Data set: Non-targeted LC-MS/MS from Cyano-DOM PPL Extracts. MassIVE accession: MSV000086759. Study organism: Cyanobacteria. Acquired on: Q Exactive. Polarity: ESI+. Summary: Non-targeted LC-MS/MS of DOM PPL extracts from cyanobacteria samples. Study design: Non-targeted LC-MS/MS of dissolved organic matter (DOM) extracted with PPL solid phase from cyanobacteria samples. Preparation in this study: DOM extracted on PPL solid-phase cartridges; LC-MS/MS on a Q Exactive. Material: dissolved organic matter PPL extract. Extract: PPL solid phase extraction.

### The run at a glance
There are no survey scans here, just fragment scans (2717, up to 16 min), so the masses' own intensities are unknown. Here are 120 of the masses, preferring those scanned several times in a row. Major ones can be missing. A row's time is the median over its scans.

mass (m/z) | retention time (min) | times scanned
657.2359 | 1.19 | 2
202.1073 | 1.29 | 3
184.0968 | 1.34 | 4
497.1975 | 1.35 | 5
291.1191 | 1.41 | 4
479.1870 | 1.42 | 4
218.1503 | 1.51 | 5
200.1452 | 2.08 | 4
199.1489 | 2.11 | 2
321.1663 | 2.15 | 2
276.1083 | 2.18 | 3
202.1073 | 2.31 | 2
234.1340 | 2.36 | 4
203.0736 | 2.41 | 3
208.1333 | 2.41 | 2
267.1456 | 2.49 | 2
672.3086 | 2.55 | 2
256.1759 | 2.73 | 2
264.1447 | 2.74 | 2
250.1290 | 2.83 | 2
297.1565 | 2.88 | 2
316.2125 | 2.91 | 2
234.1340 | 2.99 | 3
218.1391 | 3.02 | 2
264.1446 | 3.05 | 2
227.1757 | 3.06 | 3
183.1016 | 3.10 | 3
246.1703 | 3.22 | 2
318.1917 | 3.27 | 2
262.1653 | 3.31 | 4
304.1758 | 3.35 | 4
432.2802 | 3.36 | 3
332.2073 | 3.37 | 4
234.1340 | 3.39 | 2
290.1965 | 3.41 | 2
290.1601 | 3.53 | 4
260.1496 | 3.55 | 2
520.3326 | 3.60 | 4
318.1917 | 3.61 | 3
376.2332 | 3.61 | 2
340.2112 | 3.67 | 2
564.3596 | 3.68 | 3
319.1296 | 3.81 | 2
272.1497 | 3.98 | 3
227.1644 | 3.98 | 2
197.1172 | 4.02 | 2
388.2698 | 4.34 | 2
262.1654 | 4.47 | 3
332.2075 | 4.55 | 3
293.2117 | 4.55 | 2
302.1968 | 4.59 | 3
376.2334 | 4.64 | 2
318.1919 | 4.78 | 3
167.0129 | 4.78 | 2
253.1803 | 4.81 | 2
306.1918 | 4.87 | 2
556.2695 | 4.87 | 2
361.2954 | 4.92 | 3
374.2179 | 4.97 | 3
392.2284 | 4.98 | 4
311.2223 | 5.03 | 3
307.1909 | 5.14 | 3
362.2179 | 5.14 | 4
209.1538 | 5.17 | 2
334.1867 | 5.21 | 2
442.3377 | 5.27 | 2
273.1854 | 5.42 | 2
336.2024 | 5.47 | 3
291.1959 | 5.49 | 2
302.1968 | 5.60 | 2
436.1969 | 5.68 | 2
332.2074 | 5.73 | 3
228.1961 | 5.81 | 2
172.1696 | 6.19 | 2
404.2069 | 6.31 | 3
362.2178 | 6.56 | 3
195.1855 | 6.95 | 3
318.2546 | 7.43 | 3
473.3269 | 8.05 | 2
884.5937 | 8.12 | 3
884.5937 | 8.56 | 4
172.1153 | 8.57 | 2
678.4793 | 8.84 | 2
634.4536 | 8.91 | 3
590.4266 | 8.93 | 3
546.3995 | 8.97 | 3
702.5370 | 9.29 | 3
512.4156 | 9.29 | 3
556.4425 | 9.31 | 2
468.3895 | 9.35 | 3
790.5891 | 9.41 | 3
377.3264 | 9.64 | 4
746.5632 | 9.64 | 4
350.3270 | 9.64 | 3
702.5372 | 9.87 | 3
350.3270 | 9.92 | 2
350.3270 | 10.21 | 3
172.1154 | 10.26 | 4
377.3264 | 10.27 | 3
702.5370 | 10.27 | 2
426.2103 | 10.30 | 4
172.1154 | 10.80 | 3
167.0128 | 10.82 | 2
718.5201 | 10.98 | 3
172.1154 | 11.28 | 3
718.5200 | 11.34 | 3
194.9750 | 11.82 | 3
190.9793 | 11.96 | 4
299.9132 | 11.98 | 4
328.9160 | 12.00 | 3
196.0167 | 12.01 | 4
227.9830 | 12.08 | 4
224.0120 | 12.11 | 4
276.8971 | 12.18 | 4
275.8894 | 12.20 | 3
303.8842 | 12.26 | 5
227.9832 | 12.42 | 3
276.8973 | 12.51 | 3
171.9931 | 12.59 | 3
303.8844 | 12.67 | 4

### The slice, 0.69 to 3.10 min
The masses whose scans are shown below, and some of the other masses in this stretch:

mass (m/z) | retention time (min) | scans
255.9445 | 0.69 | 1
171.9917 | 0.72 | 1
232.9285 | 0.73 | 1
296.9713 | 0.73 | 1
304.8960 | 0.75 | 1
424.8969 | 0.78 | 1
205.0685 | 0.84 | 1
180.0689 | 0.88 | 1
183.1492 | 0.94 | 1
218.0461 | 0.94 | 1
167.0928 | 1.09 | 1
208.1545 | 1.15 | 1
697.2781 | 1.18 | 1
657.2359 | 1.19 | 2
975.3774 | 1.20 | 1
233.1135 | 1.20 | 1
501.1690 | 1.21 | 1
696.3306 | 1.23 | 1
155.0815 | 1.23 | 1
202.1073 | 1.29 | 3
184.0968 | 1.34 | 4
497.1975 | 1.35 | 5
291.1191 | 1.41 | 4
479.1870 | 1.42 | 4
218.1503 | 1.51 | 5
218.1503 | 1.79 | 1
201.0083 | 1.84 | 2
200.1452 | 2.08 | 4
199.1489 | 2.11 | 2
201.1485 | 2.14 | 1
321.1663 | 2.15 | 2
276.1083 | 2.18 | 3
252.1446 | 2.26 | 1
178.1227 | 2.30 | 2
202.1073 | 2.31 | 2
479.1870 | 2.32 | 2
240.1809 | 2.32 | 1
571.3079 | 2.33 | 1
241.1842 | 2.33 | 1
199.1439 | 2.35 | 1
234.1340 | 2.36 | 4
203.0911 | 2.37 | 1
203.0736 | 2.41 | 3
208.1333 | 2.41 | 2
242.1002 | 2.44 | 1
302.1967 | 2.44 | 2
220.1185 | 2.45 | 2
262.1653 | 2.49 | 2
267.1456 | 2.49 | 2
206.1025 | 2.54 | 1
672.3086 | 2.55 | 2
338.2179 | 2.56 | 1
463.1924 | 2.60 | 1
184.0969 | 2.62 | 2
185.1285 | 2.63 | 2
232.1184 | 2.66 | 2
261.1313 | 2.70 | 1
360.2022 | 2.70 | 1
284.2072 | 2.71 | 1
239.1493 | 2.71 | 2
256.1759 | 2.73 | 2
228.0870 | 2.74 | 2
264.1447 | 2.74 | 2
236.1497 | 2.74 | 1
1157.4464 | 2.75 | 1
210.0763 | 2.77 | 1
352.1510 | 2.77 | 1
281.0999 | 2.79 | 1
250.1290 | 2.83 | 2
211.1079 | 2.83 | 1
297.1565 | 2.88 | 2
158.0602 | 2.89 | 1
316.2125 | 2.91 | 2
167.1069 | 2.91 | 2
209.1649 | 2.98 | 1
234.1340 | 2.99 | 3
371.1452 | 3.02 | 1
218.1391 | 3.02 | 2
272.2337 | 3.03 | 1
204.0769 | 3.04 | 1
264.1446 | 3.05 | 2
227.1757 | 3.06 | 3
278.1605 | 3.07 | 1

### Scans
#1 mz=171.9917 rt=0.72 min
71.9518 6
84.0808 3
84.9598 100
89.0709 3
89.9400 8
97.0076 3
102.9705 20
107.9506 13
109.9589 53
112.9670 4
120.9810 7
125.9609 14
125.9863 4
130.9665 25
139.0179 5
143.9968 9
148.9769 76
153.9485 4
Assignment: Likely inorganic or metal-containing ion.

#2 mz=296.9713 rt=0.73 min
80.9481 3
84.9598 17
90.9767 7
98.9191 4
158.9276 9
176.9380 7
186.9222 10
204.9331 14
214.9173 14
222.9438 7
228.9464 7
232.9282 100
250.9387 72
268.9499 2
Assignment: Likely inorganic or metal-containing ion.

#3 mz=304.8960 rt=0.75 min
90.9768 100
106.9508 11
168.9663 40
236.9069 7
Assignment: Likely inorganic or metal-containing ion. This scan alone may not settle the call.

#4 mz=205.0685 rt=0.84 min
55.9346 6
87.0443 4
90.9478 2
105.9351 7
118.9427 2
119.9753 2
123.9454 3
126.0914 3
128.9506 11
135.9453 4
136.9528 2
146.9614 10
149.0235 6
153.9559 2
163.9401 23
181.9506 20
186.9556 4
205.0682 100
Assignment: Likely inorganic or metal-containing ion.

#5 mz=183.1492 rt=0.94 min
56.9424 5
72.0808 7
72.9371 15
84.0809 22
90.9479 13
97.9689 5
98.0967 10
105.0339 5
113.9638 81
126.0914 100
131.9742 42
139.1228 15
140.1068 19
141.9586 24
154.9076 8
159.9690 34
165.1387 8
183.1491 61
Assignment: Composition C10H19N2O+; not identified further.

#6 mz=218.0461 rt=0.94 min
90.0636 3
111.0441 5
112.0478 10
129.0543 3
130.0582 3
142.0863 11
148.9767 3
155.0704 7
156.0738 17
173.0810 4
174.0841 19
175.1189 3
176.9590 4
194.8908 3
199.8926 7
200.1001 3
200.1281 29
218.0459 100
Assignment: Best ion formula, uncertain: C6H13NNaO4S+. Another ion of the same compound would help confirm this.

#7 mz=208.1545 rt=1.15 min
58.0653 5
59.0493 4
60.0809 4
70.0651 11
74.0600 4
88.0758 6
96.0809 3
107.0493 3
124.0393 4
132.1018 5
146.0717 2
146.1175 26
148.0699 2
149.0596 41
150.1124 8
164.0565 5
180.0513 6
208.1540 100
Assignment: Composition C9H22NO4+; not identified further.
Peak assignments: 208.1540: C9H22NO4+ precursor; 150.1124: C6H16NO3+ loss of C3H6O; 146.1175: C7H16NO2+ loss of C2H6O2; 132.1018: C6H14NO2+ loss of C3H8O2; 107.0493: C7H7O+; 96.0809: C6H10N+; 88.0758: C4H10NO+; 74.0600: C3H8NO+; 70.0651: C4H8N+; 60.0809: C3H10N+; 59.0493: C3H7O+; 58.0653: C3H8N+

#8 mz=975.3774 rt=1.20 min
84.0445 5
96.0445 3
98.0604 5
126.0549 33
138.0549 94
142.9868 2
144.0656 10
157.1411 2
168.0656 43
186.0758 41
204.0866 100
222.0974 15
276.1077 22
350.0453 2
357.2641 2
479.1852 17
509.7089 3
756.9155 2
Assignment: Tentatively CC(=O)NC1C(O)OC(CO)C(OC2OC(CO)C(OC3OC(CO)C(OC4OC(CO)C(O)C(OC(C)C(=O)O)C4NC(C)=O)C(O)C3NC(C)=O)C(OC(C)C(=O)O)C2NC(C)=O)C1O or a related isomer (C38H62N4O25, [M+H]+). Likely class: Organooxygen compounds.
Ranked candidates for C38H62N4O25 [M+H]+: CC(=O)NC1C(O)OC(CO)C(OC2OC(CO)C(OC3OC(CO)C(OC4OC(CO)C(O)C(OC(C)C(=O)O)C4NC(C)=O)C(O)C3NC(C)=O)C(OC(C)C(=O)O)C2NC(C)=O)C1O, p=0.16; opyranose, CC(=O)NC1C(OC2C(CO)OC(OC3C(CO)OC(OC4C(CO)OC(O)C(NC(C)=O)C4OC(C)C(=O)O)C(NC(C)=O)C3O)C(NC(C)=O)C2OC(C)C(=O)O)OC(CO)C(O)C1O, p=0.16; CC(=O)NC1C(O)OC(CO)C(OC2OC(CO)C(OC3OC(CO)C(OC4OC(CO)C(O)C(OC(=O)C(C)O)C4NC(C)=O)C(O)C3NC(C)=O)C(OC(=O)C(C)O)C2NC(C)=O)C1O, p=0.09; other, p=0.59
Peak assignments: 276.1077: C11H18NO7+; 222.0974: C8H16NO6+; 204.0866: C8H14NO5+; 186.0758: C8H12NO4+; 168.0656: C8H10NO3+; 144.0656: C6H10NO3+; 138.0549: C7H8NO2+; 126.0549: C6H8NO2+; 98.0604: C5H8NO+; 84.0445: C4H6NO+

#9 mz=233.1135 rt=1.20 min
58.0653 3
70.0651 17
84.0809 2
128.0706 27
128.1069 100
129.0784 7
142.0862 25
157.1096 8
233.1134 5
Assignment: Best ion formula, uncertain: C9H17N2O5+.
Ranked candidates for C9H16N2O5 [M+H]+: 4-nitrooxybutyl (2S)-pyrrolidine-2-carboxylate, O=C(OCCCCO[N+](=O)[O-])C1CCCN1, p=0.10; other, p=0.90
Peak assignments: 233.1134: C9H17N2O5+ precursor; 142.0862: C7H12NO2+ loss of C2H5NO3; 128.1069: C7H14NO+; 128.0706: C6H10NO2+; 70.0651: C4H8N+

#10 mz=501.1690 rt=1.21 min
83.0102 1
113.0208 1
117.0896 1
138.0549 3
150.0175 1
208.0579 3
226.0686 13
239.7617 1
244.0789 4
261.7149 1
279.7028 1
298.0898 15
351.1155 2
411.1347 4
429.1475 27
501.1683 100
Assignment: [M+Na]+ of C19H30N2O12, probably (NAG)(anNAM)-None, CC(=O)NC1C(OC2C3COC(O3)C(NC(C)=O)C2OC(C)C(=O)O)OC(CO)C(O)C1O.
Ranked candidates for C19H30N2O12 [M+Na]+: (NAG)(anNAM)-None, CC(=O)NC1C(OC2C3COC(O3)C(NC(C)=O)C2OC(C)C(=O)O)OC(CO)C(O)C1O, p=0.77; other, p=0.23
Peak assignments: 501.1683: C19H30N2NaO12+ precursor; 429.1475: C16H26N2NaO10+ loss of C3H4O2; 351.1155: C14H20N2NaO7+; 298.0898: C11H17NNaO7+; 244.0789: C8H15NNaO6+; 226.0686: C8H13NNaO5+; 208.0579: C8H11NNaO4+; 138.0549: C7H8NO2+; 83.0102: C2H4NaO2+

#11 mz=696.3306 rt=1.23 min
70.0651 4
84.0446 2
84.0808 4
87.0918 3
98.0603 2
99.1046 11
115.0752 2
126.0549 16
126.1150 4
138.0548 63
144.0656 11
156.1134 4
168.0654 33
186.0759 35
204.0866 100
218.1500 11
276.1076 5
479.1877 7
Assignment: Best ion formula, uncertain: C28H50N5O15+.
Peak assignments: 479.1877: C19H31N2O12+; 276.1076: C11H18NO7+; 218.1500: C9H20N3O3+; 204.0866: C8H14NO5+; 186.0759: C8H12NO4+; 168.0654: C8H10NO3+; 156.1134: C7H14N3O+; 144.0656: C6H10NO3+; 138.0548: C7H8NO2+; 126.0549: C6H8NO2+; 84.0808: C5H10N+

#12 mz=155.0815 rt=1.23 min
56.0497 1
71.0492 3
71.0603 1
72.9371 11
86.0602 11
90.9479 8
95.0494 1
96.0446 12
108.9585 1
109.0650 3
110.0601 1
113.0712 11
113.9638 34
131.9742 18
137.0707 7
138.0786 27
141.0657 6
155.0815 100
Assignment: C7H11N2O2+; most likely C7H10N2O2 as [M+H]+. No structure assigned.
Peak assignments: 155.0815: C7H11N2O2+ precursor; 141.0657: C6H9N2O2+ loss of CH2; 138.0786: C7H10N2O+•; 137.0707: C7H9N2O+ loss of H2O; 113.0712: C5H9N2O+ loss of C2H2O; 96.0446: C5H6NO+ loss of C2H5NO; 86.0602: C4H8NO+ loss of C3H3NO; 71.0492: C4H7O+ loss of C3H4N2O

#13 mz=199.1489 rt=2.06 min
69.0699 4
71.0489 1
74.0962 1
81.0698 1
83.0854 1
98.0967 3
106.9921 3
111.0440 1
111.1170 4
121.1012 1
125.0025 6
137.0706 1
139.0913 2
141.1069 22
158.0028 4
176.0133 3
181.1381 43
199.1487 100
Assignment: Precursor loses H2O to 181.1381. Small ions: 69.0699 C5H9+.

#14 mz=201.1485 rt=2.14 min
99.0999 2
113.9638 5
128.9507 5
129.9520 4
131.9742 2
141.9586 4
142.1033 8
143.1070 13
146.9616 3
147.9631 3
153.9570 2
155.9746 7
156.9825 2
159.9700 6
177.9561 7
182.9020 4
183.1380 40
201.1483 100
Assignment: Best ion formula, uncertain: C11H21O3+. Another ion of the same compound would help confirm this.
Peak assignments: 201.1483: C11H21O3+ precursor; 183.1380: C11H19O2+ loss of H2O; 143.1070: C8H15O2+ loss of C3H6O

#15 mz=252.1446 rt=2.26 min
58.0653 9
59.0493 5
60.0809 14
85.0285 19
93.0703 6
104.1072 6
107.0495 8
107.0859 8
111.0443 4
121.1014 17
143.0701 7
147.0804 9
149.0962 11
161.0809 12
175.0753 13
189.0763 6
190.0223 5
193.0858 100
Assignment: Composition C10H22NO6+; not identified further. This scan alone may not settle the call.

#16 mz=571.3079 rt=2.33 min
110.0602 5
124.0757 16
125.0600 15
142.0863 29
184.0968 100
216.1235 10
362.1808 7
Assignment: Ranked ion formulas (unconfirmed): C24H47N2O13+, score 0.16. Small ions: 125.0600 C7H9O2+, 110.0602 C6H8NO+.

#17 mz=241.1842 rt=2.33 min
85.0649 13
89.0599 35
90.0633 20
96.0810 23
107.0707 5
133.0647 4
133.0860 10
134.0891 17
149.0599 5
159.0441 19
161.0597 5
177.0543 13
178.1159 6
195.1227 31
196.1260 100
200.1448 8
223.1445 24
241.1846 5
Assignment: Composition C10H26NO5+; not identified further. The selected precursor is its M+1 isotope peak.

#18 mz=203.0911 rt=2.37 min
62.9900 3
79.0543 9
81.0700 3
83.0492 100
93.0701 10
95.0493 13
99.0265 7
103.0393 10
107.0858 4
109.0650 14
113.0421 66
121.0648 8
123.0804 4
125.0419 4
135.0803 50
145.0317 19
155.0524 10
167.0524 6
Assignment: Best ion formula, uncertain: C9H15O5+. This scan alone may not settle the call.

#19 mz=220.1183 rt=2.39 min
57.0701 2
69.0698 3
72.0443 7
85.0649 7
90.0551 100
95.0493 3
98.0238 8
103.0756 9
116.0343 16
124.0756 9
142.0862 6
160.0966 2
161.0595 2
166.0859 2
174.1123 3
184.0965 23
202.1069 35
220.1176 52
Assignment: pantothenic acid, C9H17NO5, [M+H]+, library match (level 2). SMILES CC(C)(CO)C(O)C(=O)NCCC(=O)O.
Peak assignments: 220.1176: C9H18NO5+ precursor; 202.1069: C9H16NO4+ loss of H2O; 184.0965: C9H14NO3+ loss of 2 H2O; 174.1123: C8H16NO3+ loss of CH2O2; 166.0859: C9H12NO2+ loss of 3 H2O; 160.0966: C7H14NO3+ from *CNC(=O)C(O)C(C)(C)CO; 142.0862: C7H12NO2+ loss of C2H6O3; 124.0756: C7H10NO+; 116.0343: C4H6NO3+ from *C(=O)NCCC(=O)O; 103.0756: C5H11O2+ from *C(O)C(C)(C)CO; 98.0238: C4H4NO2+; 95.0493: C6H7O+; 90.0551: C3H8NO2+; 85.0649: C5H9O+; 72.0443: C3H6NO+; 69.0698: C5H9+; 57.0701: C4H9+

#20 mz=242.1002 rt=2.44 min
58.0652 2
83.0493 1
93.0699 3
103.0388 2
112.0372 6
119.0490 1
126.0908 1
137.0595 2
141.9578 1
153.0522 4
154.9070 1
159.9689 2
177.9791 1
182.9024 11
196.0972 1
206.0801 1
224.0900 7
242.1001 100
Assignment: Appears at about the same time as scan 19, and together they fit one molecule, C9H17NO5, as [M+H]+ there and [M+Na]+ here. That would make the ion C9H17NNaO5+.
Peak assignments: 242.1001: C9H17NNaO5+ precursor; 224.0900: C9H15NNaO4+ loss of H2O; 153.0522: C6H10NaO3+ loss of C3H7NO2; 137.0595: C8H9O2+; 126.0908: C7H12NO+; 119.0490: C8H7O+; 112.0372: C3H7NNaO2+; 103.0388: C4H7O3+; 93.0699: C7H9+; 83.0493: C5H7O+; 58.0652: C3H8N+

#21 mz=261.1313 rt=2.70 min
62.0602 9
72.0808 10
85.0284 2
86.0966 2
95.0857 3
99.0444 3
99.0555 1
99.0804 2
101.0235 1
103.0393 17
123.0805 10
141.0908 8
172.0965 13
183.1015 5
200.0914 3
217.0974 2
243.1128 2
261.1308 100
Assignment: Small ions: 99.0555 C4H7N2O+, 95.0857 C7H11+, 86.0966 C5H12N+, 85.0284 C4H5O2+, 72.0808 C4H10N+, 62.0602 C2H8NO+.

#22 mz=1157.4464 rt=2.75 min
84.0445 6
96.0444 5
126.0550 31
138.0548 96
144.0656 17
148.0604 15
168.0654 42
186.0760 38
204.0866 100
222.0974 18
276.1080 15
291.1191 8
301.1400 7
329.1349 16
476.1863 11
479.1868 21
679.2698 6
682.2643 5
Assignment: Small ions: 144.0656 C6H10NO3+, 84.0445 C4H6NO+.

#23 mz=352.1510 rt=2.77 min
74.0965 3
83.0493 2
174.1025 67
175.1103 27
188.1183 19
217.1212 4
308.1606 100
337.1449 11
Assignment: Ranked ion formulas (unconfirmed): C16H22N3O6+, score 0.34. Precursor loses CO2 to 308.1606.

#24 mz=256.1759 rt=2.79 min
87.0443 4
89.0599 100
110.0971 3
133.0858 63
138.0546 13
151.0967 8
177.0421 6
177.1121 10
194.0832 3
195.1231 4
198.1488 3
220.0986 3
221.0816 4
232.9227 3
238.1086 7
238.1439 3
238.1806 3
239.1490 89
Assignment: [M+NH4]+ of C10H22O6, probably pentaethylene glycol, OCCOCCOCCOCCOCCO.
Ranked candidates for C10H22O6 [M+NH4]+: pentaethylene glycol, OCCOCCOCCOCCOCCO, p=0.90; other, p=0.10
Peak assignments: 239.1490: C10H23O6+ loss of NH3; 177.1121: C8H17O4+ from *CCOCCOCCOCCO; 151.0967: C6H15O4+ from *OCCOCCOCCO; 133.0858: C6H13O3+ from *CCOCCOCCO; 89.0599: C4H9O2+ from *CCOCCO; 87.0443: C4H7O2+

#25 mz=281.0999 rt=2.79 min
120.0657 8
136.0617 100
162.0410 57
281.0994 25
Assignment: [M+H]+ of C10H12N6O4; best candidate, uncertain: 3-hydroxy-2-(7H-purin-6-ylcarbamoylamino)butanoic acid, CC(O)C(NC(=O)Nc1ncnc2nc[nH]c12)C(=O)O.
Ranked candidates for C10H12N6O4 [M+H]+: 3-hydroxy-2-(7H-purin-6-ylcarbamoylamino)butanoic acid, CC(O)C(NC(=O)Nc1ncnc2nc[nH]c12)C(=O)O, p=0.66; other, p=0.34
Peak assignments: 281.0994: C10H13N6O4+ precursor; 162.0410: C6H4N5O+; 136.0617: C5H6N5+; 120.0657: C4H10NO3+

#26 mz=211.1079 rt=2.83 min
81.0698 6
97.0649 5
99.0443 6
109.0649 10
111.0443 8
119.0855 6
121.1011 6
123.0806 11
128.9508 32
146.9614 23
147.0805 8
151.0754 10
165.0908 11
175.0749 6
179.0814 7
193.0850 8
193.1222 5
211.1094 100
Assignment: Precursor loses CH4O to 179.0814. Small ions: 123.0806 C8H11O+, 121.1011 C9H13+, 119.0855 C9H11+, 111.0443 C6H7O2+, 99.0443 C5H7O2+, 97.0649 C6H9O+, 81.0698 C6H9+.

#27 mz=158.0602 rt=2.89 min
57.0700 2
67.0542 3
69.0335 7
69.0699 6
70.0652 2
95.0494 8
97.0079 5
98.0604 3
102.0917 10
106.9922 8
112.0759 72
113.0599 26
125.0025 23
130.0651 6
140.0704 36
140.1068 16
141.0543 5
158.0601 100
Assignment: Composition C10H8NO+; not identified further. Another ion of the same compound would help confirm this.

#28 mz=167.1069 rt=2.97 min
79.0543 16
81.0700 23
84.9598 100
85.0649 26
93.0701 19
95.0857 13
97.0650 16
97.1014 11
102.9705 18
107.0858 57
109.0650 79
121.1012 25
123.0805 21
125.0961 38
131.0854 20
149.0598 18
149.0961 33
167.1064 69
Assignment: Composition C10H15O2+; not identified further.
Peak assignments: 167.1064: C10H15O2+ precursor; 149.0961: C10H13O+ loss of H2O; 131.0854: C10H11+ loss of 2 H2O; 125.0961: C8H13O+ loss of C2H2O; 123.0805: C8H11O+ loss of C2H4O; 121.1012: C9H13+ loss of CH2O2; 109.0650: C7H9O+ loss of C3H6O; 107.0858: C8H11+ loss of C2H4O2; 97.1014: C7H13+ loss of C3H2O2; 97.0650: C6H9O+ loss of C4H6O; 95.0857: C7H11+ loss of C3H4O2; 93.0701: C7H9+ loss of C3H6O2; 85.0649: C5H9O+ loss of C5H6O; 81.0700: C6H9+ loss of C4H6O2; 79.0543: C6H7+ loss of C4H8O2

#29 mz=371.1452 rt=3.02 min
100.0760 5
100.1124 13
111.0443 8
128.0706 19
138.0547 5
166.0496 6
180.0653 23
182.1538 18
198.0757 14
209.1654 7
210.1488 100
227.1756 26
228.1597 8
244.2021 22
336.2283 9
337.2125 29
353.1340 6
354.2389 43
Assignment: Best ion formula, uncertain: C16H23N2O8+. This scan alone may not settle the call.
Peak assignments: 353.1340: C16H21N2O7+ loss of H2O; 210.1488: C12H20NO2+; 209.1654: C12H21N2O+; 198.0757: C9H12NO4+; 182.1538: C11H20NO+; 180.0653: C9H10NO3+; 166.0496: C8H8NO3+; 138.0547: C7H8NO2+; 128.0706: C6H10NO2+; 111.0443: C6H7O2+; 100.1124: C6H14N+; 100.0760: C5H10NO+

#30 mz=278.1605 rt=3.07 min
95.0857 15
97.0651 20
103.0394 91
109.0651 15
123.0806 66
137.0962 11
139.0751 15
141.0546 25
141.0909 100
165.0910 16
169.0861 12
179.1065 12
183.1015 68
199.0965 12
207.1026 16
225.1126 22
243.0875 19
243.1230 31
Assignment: C12H24NO6+; most likely C12H20O6 as [M+NH4]+. No structure assigned.
Peak assignments: 243.1230: C12H19O5+ loss of H2O + NH3; 225.1126: C12H17O4+ loss of 2 H2O + NH3; 207.1026: C12H15O3+; 199.0965: C10H15O4+; 183.1015: C10H15O3+; 179.1065: C11H15O2+; 169.0861: C9H13O3+; 165.0910: C10H13O2+; 141.0909: C8H13O2+; 141.0546: C7H9O3+; 139.0751: C8H11O2+; 137.0962: C9H13O+; 123.0806: C8H11O+; 109.0651: C7H9O+; 103.0394: C4H7O3+; 97.0651: C6H9O+; 95.0857: C7H11+

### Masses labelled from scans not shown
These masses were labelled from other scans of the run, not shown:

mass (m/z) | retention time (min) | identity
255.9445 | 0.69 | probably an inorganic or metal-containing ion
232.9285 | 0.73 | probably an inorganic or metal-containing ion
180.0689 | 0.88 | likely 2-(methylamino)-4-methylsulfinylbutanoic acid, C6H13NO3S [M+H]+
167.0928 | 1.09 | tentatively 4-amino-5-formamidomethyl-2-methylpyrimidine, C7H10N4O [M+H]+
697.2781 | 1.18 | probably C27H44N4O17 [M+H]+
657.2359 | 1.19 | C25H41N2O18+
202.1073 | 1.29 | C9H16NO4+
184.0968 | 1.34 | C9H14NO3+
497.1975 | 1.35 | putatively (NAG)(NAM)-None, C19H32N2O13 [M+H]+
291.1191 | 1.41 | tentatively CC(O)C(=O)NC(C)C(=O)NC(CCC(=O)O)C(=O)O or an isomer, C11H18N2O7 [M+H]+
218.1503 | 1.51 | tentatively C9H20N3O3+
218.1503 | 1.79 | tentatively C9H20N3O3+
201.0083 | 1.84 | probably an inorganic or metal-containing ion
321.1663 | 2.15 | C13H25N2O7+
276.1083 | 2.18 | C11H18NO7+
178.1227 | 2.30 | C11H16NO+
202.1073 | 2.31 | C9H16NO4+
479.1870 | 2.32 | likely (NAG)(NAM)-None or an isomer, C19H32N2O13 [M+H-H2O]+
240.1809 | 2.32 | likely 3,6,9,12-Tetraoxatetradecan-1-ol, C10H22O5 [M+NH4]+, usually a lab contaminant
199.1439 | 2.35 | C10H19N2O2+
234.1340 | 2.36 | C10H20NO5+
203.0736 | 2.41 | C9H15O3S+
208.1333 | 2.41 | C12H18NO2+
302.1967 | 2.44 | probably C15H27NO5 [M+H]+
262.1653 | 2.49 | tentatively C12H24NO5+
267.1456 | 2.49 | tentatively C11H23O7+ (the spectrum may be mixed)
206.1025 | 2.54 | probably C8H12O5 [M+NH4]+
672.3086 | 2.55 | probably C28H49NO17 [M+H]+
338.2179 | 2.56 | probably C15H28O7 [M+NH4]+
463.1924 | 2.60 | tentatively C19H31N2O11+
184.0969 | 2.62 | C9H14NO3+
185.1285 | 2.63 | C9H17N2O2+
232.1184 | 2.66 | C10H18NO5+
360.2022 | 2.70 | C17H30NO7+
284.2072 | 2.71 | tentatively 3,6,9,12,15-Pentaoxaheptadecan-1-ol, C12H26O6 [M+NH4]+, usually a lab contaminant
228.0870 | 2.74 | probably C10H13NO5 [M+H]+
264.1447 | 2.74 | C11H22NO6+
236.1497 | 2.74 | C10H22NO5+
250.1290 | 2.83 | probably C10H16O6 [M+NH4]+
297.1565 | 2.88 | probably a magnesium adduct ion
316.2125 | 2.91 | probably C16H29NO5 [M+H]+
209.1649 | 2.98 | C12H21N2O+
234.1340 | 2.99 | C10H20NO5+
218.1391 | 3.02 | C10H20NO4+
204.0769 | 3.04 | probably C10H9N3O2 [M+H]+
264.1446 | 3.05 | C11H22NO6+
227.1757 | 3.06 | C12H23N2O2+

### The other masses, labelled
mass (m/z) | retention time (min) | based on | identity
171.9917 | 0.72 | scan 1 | probably an inorganic or metal-containing ion
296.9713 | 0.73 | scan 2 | probably an inorganic or metal-containing ion
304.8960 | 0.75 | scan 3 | probably an inorganic or metal-containing ion
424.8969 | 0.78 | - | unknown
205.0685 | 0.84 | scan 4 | probably an inorganic or metal-containing ion
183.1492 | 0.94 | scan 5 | probably C10H19N2O+
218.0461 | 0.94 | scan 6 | tentatively C6H13NNaO4S+
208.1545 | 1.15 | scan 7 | C9H22NO4+
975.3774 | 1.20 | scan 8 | tentatively CC(=O)NC1C(O)OC(CO)C(OC2OC(CO)C(OC3OC(CO)C(OC4OC(CO)C(O)C(OC(C)C(=O)O)C4NC(C)=O)C(O)C3NC(C)=O)C(OC(C)C(=O)O)C2NC(C)=O)C1O or an isomer, C38H62N4O25 [M+H]+
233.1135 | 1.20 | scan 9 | tentatively C9H17N2O5+
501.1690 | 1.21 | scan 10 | likely (NAG)(anNAM)-None, C19H30N2O12 [M+Na]+
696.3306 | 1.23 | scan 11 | tentatively C28H50N5O15+
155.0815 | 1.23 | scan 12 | probably C7H10N2O2 [M+H]+
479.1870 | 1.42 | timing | probably [M+H-H2O]+ of the molecule that gives 497.1975 (putatively (NAG)(NAM)-None)
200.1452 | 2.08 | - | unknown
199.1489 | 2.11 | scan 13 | unknown
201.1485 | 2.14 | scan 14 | tentatively C11H21O3+
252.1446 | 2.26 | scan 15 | probably C10H22NO6+
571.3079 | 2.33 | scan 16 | unknown
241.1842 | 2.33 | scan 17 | perhaps an isotope peak of C10H26NO5+
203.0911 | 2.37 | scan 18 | tentatively C9H15O5+
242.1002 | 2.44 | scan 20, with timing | probably [M+Na]+ of the molecule that gives 220.1185 (putatively pantothenic acid)
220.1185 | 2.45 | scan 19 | putatively pantothenic acid, C9H17NO5 [M+H]+
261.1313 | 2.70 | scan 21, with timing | probably [M+Na]+ of the molecule that gives 256.1759 (likely pentaethylene glycol), usually a lab contaminant
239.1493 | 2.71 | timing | probably [M+H]+ of the molecule that gives 256.1759 (likely pentaethylene glycol), usually a lab contaminant
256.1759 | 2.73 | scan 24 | likely pentaethylene glycol, C10H22O6 [M+NH4]+, usually a lab contaminant
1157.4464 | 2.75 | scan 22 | unknown
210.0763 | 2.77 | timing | probably [M+H-H2O]+ of the molecule that gives 228.0870 (C10H13NO5)
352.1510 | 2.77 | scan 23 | unknown
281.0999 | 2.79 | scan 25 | tentatively 3-hydroxy-2-(7H-purin-6-ylcarbamoylamino)butanoic acid, C10H12N6O4 [M+H]+
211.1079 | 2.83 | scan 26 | unknown
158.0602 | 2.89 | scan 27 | probably C10H8NO+
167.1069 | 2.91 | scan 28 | C10H15O2+
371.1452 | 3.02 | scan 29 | tentatively C16H23N2O8+
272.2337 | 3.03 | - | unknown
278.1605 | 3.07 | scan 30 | probably C12H20O6 [M+NH4]+

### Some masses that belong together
- At 1.35 min, 2 masses probably come from one molecule, putatively (NAG)(NAM)-None (C19H32N2O13): 497.1975 [M+H]+ and 479.1870 [M+H-H2O]+.
- At 2.45 min, 2 masses probably come from one molecule, putatively pantothenic acid (C9H17NO5): 220.1185 [M+H]+ and 242.1002 [M+Na]+.
- At 2.73 min, 3 masses probably come from one molecule, likely pentaethylene glycol (C10H22O6), usually a lab contaminant: 256.1759 [M+NH4]+, 239.1493 [M+H]+ and 261.1313 [M+Na]+.
- At 2.74 min, 2 masses probably come from one molecule, C10H13NO5: 228.0870 [M+H]+ and 210.0763 [M+H-H2O]+.